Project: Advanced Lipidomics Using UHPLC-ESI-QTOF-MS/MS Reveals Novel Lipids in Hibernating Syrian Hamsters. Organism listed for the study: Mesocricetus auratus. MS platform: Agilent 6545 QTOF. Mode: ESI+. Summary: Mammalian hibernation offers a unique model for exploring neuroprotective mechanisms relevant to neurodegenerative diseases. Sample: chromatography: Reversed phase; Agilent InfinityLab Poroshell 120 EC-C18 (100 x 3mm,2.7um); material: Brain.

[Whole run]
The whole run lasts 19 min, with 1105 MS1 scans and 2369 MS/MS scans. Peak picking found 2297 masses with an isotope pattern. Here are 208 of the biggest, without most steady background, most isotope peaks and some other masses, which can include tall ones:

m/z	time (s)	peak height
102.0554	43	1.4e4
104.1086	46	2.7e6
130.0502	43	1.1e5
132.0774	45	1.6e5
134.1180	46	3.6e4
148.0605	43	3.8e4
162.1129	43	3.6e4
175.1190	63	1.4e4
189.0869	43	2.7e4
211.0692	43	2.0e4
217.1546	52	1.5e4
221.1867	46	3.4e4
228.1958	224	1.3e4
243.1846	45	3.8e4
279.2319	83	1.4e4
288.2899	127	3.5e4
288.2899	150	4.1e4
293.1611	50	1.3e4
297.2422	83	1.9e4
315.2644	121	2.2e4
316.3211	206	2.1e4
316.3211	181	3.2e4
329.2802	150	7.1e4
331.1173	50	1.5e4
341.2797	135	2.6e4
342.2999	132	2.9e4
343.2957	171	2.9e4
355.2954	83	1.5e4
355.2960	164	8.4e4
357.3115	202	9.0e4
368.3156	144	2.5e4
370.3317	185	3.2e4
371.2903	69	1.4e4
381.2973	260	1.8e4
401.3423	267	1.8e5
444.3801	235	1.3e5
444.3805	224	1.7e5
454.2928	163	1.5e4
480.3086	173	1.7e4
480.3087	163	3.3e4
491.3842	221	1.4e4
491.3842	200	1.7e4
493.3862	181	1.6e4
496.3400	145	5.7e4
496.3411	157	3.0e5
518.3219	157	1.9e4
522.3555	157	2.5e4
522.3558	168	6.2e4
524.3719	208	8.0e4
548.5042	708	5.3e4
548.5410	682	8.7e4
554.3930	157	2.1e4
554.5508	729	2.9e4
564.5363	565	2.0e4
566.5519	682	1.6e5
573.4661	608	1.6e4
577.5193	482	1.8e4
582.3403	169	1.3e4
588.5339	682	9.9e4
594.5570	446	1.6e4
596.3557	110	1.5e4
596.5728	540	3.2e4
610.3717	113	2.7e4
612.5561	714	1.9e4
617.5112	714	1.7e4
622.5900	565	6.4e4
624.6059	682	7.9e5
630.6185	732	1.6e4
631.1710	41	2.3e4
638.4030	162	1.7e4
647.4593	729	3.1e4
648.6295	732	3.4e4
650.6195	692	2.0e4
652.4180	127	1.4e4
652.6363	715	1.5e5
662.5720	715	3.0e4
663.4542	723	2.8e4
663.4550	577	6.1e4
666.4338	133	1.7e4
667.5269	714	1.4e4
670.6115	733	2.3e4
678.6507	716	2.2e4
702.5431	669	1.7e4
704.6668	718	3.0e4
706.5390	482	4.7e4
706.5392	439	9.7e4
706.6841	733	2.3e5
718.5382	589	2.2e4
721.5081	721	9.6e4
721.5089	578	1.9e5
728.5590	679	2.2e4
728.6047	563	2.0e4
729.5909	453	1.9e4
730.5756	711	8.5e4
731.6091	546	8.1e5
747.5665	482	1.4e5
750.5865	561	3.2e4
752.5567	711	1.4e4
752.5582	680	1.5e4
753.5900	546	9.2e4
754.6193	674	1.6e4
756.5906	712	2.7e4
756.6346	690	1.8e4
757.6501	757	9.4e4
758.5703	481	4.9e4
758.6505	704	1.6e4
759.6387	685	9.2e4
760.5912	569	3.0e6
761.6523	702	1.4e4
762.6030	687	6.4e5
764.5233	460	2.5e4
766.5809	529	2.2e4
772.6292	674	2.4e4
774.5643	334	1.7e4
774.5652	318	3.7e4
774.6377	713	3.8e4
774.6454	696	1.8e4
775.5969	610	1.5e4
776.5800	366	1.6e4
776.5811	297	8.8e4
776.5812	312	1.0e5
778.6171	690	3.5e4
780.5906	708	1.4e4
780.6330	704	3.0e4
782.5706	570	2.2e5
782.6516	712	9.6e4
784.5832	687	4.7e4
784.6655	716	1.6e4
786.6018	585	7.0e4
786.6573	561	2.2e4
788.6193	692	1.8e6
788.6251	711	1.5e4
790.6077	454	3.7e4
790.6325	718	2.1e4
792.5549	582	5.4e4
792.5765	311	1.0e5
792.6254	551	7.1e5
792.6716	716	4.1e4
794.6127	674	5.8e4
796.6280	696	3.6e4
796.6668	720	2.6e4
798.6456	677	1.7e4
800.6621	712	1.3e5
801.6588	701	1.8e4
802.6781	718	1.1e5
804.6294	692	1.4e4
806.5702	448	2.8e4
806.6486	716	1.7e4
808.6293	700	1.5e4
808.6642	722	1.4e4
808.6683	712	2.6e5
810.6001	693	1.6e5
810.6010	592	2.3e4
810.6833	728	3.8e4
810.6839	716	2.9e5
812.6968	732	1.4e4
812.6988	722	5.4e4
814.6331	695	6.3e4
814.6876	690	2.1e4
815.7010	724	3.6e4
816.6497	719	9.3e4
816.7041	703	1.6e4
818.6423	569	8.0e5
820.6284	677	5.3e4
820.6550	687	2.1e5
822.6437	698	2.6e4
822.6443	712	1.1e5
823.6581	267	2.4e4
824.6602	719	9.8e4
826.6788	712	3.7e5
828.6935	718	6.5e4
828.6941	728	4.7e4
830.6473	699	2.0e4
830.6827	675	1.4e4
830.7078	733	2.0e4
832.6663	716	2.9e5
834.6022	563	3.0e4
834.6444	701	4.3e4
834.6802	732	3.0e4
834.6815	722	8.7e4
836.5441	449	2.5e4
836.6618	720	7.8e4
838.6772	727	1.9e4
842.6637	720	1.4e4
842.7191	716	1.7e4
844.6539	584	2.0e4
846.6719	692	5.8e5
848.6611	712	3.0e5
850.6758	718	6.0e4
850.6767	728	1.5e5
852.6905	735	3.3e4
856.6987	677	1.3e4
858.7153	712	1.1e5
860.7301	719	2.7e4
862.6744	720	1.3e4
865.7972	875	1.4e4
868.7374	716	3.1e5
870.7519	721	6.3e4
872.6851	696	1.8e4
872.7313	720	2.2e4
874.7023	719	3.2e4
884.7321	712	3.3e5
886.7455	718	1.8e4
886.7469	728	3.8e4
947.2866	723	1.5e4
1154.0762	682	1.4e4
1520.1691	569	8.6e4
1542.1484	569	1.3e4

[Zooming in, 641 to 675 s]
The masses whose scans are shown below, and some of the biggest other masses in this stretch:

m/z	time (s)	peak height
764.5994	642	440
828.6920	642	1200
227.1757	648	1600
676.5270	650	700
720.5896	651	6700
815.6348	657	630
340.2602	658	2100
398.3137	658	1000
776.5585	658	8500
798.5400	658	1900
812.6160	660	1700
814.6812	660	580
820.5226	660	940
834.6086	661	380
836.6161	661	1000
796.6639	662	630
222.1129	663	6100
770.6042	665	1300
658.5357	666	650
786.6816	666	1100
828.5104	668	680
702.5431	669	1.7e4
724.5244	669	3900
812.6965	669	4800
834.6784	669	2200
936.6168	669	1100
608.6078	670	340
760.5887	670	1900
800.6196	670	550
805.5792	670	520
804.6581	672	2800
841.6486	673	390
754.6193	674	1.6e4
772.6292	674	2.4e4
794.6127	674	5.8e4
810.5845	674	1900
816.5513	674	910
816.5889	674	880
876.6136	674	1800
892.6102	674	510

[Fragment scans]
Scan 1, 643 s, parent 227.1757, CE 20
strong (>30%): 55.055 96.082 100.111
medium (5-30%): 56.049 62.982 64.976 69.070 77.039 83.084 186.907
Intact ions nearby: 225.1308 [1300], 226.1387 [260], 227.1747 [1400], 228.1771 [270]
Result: Ion formula probably C12H23N2O2+. The call may need more than this one scan. (p = 0.70).
Annotated peaks: 56.049 C3H6N+; 69.070 C5H9+; 77.039 C6H5+; 100.111 C6H14N+

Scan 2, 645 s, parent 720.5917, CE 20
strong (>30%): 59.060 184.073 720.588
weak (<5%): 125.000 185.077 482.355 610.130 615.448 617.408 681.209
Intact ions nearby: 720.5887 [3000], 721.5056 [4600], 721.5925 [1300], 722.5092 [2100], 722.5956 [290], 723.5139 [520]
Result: Lipid: PC O-32:0 (C40H82NO7P, [M+H]+).
Annotated peaks: 184.073 C5H15NO4P+; 720.588 C40H83NO7P+ (precursor)

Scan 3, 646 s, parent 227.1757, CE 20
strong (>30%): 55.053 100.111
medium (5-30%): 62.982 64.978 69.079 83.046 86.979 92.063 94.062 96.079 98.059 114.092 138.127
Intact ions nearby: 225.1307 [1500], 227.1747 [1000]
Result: Ion formula probably C12H23N2O2+. A better scan would help confirm this.

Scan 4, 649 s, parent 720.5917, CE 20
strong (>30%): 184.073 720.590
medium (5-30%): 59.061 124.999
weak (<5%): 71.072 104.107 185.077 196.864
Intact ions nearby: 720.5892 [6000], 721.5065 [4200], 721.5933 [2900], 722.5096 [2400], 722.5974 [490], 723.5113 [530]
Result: Level 3: PC O-32:0 | C40H82NO7P | [M+H]+. Only the total of carbons and double bonds is known.
Annotated peaks: 184.073 C5H15NO4P+; 720.590 C40H83NO7P+ (precursor)

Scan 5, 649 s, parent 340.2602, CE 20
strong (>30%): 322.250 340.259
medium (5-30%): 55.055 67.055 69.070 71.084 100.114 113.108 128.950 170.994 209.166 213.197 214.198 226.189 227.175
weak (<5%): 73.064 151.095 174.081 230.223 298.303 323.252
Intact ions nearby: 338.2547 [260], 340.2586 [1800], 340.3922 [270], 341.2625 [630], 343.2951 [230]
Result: [M+H]+ of C18H33N3O3, probably O=C1CCCCCNC(=O)CCCCCNC(=O)CCCCCN1. A better scan would help confirm this. (p = 0.70).
Structure candidates for C18H33N3O3 [M+H]+, most likely first: 70% O=C1CCCCCNC(=O)CCCCCNC(=O)CCCCCN1; 30% not listed
Annotated peaks: 69.070 C5H9+; 227.175 C12H23N2O2+; 230.223 C12H28N3O+; 322.250 C18H32N3O2+ (H2O lost); 340.259 C18H34N3O3+ (precursor)

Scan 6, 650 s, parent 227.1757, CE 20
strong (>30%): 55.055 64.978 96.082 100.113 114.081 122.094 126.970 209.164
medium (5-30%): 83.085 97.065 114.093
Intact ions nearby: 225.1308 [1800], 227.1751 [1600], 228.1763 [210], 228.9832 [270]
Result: Ion formula probably C12H23N2O2+. A better scan would help confirm this.

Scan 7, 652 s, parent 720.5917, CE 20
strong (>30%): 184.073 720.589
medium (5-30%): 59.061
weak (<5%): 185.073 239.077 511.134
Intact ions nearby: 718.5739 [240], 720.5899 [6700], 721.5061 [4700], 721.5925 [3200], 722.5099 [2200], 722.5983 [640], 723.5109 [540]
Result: Level 3: PC O-32:0 | C40H82NO7P | [M+H]+.
Annotated peaks: 184.073 C5H15NO4P+; 720.589 C40H83NO7P+ (precursor)

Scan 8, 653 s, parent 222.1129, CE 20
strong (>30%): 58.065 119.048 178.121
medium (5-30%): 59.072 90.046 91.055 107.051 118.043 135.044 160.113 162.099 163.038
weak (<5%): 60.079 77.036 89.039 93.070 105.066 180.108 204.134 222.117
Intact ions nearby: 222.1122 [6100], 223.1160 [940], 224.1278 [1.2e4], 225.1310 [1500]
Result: Composition C12H16NO3+; not identified further. A better scan would help confirm this. (p = 0.98).
Annotated peaks: 58.065 C3H8N+; 91.055 C7H7+; 119.048 C8H7O+; 135.044 C8H7O2+ (C4H9NO lost); 163.038 C9H7O3+ (C3H9N lost)

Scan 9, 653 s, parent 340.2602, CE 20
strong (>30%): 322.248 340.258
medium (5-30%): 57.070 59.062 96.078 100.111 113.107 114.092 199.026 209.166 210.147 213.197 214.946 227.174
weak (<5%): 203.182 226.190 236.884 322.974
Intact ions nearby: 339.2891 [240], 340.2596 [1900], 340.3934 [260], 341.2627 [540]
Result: Tentatively O=C1CCCCCNC(=O)CCCCCNC(=O)CCCCCN1 or a related isomer (C18H33N3O3, [M+H]+). (p = 0.52). Class: Lactams.
Structure candidates for C18H33N3O3 [M+H]+, most likely first: 42% O=C1CCCCCNC(=O)CCCCCNC(=O)CCCCCN1; 58% not listed
Annotated peaks: 57.070 C4H9+; 100.111 C6H14N+; 113.107 C6H13N2+; 114.092 C6H12NO+; 209.166 C12H21N2O+; 322.248 C18H32N3O2+ (H2O lost); 340.258 C18H34N3O3+ (precursor)

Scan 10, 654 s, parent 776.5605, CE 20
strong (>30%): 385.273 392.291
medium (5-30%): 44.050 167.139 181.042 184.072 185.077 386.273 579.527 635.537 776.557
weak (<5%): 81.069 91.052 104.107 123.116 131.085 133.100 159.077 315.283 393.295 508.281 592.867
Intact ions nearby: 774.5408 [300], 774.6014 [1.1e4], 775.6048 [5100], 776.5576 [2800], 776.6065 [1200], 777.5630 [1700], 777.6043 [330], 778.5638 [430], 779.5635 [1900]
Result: Composition C45H79NO7P+; not identified further. (p = 1.00).
Annotated peaks: 44.050 C2H6N+; 81.069 C6H9+; 123.116 C9H15+; 385.273 C25H37O3+; 392.291 C20H43NO4P+; 508.281 C27H43NO6P+; 776.557 C45H79NO7P+ (precursor)

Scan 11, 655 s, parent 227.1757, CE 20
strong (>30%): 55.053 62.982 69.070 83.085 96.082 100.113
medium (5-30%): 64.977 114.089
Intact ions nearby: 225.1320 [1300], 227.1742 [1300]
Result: Ion formula probably C12H23N2O2+.

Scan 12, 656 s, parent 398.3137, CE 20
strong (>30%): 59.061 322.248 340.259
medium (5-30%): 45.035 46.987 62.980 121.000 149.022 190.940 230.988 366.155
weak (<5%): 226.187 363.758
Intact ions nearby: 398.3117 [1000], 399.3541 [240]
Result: Small ions: 59.061 C2H7N2+. Formula candidates: C20H40N5O3+ 0.13.

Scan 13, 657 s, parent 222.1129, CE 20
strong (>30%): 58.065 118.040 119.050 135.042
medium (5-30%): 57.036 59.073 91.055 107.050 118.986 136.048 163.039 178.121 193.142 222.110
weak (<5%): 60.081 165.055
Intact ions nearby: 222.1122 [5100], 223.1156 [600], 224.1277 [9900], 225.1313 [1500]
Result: Composition C12H16NO3+; not identified further. A better scan would help confirm this. (p = 0.98).
Annotated peaks: 58.065 C3H8N+; 91.055 C7H7+; 107.050 C7H7O+; 118.040 C8H6O+•; 163.039 C9H7O3+ (C3H9N lost); 165.055 C9H9O3+ (C3H7N lost)

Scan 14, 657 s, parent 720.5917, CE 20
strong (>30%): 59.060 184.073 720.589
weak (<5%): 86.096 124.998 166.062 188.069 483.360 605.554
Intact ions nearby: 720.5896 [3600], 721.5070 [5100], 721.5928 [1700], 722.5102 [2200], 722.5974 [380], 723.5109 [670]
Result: Level 3: PC O-32:0 | C40H82NO7P | [M+H]+.
Annotated peaks: 184.073 C5H15NO4P+; 720.589 C40H83NO7P+ (precursor)

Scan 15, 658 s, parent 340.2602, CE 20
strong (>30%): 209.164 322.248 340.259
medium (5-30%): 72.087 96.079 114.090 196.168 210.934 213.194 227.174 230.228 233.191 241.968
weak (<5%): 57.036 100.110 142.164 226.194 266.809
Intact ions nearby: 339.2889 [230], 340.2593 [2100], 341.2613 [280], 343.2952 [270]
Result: [M+H]+ of C18H33N3O3, probably O=C1CCCCCNC(=O)CCCCCNC(=O)CCCCCN1. A better scan would help confirm this. (p = 0.70).
Structure candidates for C18H33N3O3 [M+H]+, most likely first: 70% O=C1CCCCCNC(=O)CCCCCNC(=O)CCCCCN1; 30% not listed
Annotated peaks: 114.090 C6H12NO+; 209.164 C12H21N2O+; 227.174 C12H23N2O2+; 322.248 C18H32N3O2+ (H2O lost); 340.259 C18H34N3O3+ (precursor)

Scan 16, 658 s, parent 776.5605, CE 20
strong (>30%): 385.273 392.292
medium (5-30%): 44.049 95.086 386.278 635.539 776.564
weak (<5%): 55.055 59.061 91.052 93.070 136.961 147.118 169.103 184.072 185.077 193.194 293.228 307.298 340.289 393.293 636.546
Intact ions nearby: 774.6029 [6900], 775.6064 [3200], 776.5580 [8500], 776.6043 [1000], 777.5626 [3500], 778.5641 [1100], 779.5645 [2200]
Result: C45H79NO7P+; most likely C45H78NO7P as [M+H]+. No structure assigned. (p = 0.95).
Annotated peaks: 44.049 C2H6N+; 93.070 C7H9+; 95.086 C7H11+; 385.273 C25H37O3+; 392.292 C20H43NO4P+; 635.539 C43H71O3+; 776.564 C45H79NO7P+ (precursor)

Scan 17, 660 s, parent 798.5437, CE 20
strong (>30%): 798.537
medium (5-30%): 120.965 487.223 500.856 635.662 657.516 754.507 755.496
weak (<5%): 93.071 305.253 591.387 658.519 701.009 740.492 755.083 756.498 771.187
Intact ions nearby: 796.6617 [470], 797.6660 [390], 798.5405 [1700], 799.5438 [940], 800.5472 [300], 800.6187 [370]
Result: Elutes with scan 16, and together they fit one molecule, C45H78NO7P, as [M+H]+ there and [M+Na]+ here. That would make the ion C45H78NNaO7P+.

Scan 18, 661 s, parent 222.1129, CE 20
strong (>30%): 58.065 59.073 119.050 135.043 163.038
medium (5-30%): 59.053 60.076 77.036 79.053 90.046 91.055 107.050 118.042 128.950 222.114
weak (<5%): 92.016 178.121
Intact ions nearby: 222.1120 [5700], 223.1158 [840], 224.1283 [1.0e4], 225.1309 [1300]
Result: Composition C12H16NO3+; not identified further. (p = 1.00).
Annotated peaks: 58.065 C3H8N+; 79.053 C6H7+; 91.055 C7H7+; 107.050 C7H7O+; 119.050 C8H7O+; 135.043 C8H7O2+ (C4H9NO lost); 163.038 C9H7O3+ (C3H9N lost); 222.114 C12H16NO3+ (precursor)

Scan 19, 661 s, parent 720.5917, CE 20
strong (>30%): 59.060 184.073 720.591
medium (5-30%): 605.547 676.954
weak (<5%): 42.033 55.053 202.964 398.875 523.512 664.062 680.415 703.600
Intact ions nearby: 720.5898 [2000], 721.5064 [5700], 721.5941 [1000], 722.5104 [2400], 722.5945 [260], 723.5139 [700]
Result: Level 3: PC O-32:0 | C40H82NO7P | [M+H]+.
Annotated peaks: 184.073 C5H15NO4P+; 720.591 C40H83NO7P+ (precursor)

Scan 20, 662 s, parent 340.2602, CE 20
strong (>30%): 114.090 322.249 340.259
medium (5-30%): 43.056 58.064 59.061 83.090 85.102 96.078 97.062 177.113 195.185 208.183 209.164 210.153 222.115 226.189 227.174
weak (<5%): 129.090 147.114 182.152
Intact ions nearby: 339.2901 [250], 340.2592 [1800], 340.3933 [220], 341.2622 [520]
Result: [M+H]+ of C18H33N3O3, probably O=C1CCCCCNC(=O)CCCCCNC(=O)CCCCCN1. A better scan would help confirm this. (p = 0.70).
Structure candidates for C18H33N3O3 [M+H]+, most likely first: 70% O=C1CCCCCNC(=O)CCCCCNC(=O)CCCCCN1; 30% not listed
Annotated peaks: 58.064 C3H8N+; 59.061 C2H7N2+; 85.102 C6H13+; 195.185 C12H23N2+; 322.249 C18H32N3O2+ (H2O lost); 340.259 C18H34N3O3+ (precursor)

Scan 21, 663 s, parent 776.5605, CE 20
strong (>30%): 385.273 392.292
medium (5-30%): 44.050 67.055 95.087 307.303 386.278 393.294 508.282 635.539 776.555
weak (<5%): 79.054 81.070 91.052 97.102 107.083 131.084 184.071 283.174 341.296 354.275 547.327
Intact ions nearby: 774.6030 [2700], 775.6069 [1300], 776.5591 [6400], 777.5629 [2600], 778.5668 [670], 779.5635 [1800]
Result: C45H79NO7P+; most likely C45H78NO7P as [M+H]+. No structure assigned. (p = 0.95).
Annotated peaks: 44.050 C2H6N+; 67.055 C5H7+; 81.070 C6H9+; 385.273 C25H37O3+; 392.292 C20H43NO4P+; 508.282 C27H43NO6P+; 635.539 C43H71O3+; 776.555 C45H79NO7P+ (precursor)

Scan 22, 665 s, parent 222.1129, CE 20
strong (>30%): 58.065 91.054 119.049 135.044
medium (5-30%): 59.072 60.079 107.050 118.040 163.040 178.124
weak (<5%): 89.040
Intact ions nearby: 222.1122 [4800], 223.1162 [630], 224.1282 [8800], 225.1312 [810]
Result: Composition C12H16NO3+; not identified further. (p = 1.00).
Annotated peaks: 58.065 C3H8N+; 91.054 C7H7+; 107.050 C7H7O+; 119.049 C8H7O+; 135.044 C8H7O2+ (C4H9NO lost)

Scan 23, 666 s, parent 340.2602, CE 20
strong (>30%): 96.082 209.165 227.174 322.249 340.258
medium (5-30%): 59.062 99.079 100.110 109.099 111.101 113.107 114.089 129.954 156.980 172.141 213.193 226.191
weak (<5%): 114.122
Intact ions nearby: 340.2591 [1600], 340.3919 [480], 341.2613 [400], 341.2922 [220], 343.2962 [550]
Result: Ion formula probably C18H34N3O3+. The call may need more than this one scan. (p = 0.73).
Structure candidates for C18H33N3O3 [M+H]+, most likely first: 38% O=C1CCCCCNC(=O)CCCCCNC(=O)CCCCCN1; 62% not listed
Annotated peaks: 96.082 C6H10N+; 113.107 C6H13N2+; 209.165 C12H21N2O+; 226.191 C12H24N3O+; 227.174 C12H23N2O2+; 322.249 C18H32N3O2+ (H2O lost); 340.258 C18H34N3O3+ (precursor)

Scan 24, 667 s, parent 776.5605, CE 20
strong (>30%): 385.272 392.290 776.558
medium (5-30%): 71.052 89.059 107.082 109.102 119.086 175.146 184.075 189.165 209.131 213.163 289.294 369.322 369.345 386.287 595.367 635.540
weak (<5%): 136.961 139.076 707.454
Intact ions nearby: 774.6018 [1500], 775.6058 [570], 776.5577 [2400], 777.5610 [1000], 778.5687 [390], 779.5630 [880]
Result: Composition C45H79NO7P+; not identified further. (p = 0.98). Class: Glycerophospholipids.
Annotated peaks: 119.086 C9H11+; 139.076 C8H11O2+; 184.075 C12H10NO+; 213.163 C16H21+; 392.290 C24H40O4+•; 635.540 C43H71O3+; 776.558 C45H79NO7P+ (precursor)

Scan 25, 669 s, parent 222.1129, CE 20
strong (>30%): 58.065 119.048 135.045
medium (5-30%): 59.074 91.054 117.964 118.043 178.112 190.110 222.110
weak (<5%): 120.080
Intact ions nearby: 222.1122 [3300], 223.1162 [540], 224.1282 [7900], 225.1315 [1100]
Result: C12H16NO3+; most likely C12H16NO3 as [M]+. No structure assigned. (p = 0.71).
Structure candidates for C12H16NO3 [M]+, most likely first: 10% C[N+](C)(C)CC(=O)c1ccc(C(=O)O)cc1 (in silico); 5% C[N+](C)(C)Cc1ccc(C(=O)C(=O)O)cc1 (in silico); 85% not listed
Annotated peaks: 58.065 C3H8N+; 91.054 C7H7+; 135.045 C8H7O2+ (C4H9NO lost)

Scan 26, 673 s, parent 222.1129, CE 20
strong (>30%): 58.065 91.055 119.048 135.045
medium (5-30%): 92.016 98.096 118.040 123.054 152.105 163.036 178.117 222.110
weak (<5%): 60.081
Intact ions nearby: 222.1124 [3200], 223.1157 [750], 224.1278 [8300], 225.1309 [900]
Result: Composition C12H16NO3+; not identified further. A better scan would help confirm this. (p = 0.98).
Structure candidates for C12H16NO3 [M]+, most likely first: 9% C[N+](C)(C)CC(=O)c1ccc(C(=O)O)cc1 (in silico); 4% C[N+](C)(C)Cc1ccc(C(=O)C(=O)O)cc1 (in silico); 87% not listed
Annotated peaks: 58.065 C3H8N+; 60.081 C3H10N+; 91.055 C7H7+; 98.096 C6H12N+; 119.048 C8H7O+; 135.045 C8H7O2+ (C4H9NO lost); 222.110 C12H16NO3+ (precursor)

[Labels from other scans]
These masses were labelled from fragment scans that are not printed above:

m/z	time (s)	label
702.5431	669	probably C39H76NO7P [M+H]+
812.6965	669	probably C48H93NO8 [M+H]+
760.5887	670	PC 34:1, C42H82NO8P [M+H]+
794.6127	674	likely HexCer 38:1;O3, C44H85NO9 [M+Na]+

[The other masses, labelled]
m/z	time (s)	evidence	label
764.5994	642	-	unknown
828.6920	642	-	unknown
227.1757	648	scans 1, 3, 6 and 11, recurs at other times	tentatively C12H23N2O2+ (perhaps background, or a peak's tail)
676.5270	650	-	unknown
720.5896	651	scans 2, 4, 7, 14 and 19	PC O-32:0, C40H82NO7P [M+H]+
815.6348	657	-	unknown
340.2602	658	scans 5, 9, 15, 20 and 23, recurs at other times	likely O=C1CCCCCNC(=O)CCCCCNC(=O)CCCCCN1, C18H33N3O3 [M+H]+, usually a lab contaminant (perhaps background, or a peak's tail)
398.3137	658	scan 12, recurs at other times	unknown (perhaps background, or a peak's tail)
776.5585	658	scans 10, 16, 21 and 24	probably C45H78NO7P [M+H]+
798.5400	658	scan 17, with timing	probably [M+Na]+ of the molecule that gives 776.5585 (C45H78NO7P)
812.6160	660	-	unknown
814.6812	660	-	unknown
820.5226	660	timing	probably [M+2Na-H]+ of the molecule that gives 776.5585 (C45H78NO7P)
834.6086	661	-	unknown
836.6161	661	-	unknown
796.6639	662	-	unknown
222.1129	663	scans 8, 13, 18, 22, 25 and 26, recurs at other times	probably C12H16NO3 [M]+ (perhaps background, or a peak's tail)
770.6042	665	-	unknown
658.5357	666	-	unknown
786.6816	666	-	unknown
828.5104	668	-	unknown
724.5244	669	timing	probably [M+Na]+ of the molecule that gives 702.5431 (C39H76NO7P)
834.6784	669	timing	probably [M+Na]+ of the molecule that gives 812.6965 (C48H93NO8)
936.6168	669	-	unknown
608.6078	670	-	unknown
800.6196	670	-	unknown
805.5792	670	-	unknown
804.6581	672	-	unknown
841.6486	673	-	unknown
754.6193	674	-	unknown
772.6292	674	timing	probably [M+H]+ of the molecule that gives 794.6127 (likely HexCer 38:1;O3)
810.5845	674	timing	probably [M+K]+ of the molecule that gives 794.6127 (likely HexCer 38:1;O3)
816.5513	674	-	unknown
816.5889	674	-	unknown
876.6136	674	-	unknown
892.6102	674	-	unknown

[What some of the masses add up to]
- At 658 s, 3 masses probably come from one molecule, C45H78NO7P: 776.5585 [M+H]+, 798.5400 [M+Na]+ and 820.5226 [M+2Na-H]+.
- At 669 s, 2 masses probably come from one molecule, C39H76NO7P: 702.5431 [M+H]+ and 724.5244 [M+Na]+.
- At 669 s, 2 masses probably come from one molecule, C48H93NO8: 812.6965 [M+H]+ and 834.6784 [M+Na]+.
- At 674 s, 3 masses probably come from one molecule, likely HexCer 38:1;O3 (C44H85NO9): 794.6127 [M+Na]+, 772.6292 [M+H]+ and 810.5845 [M+K]+.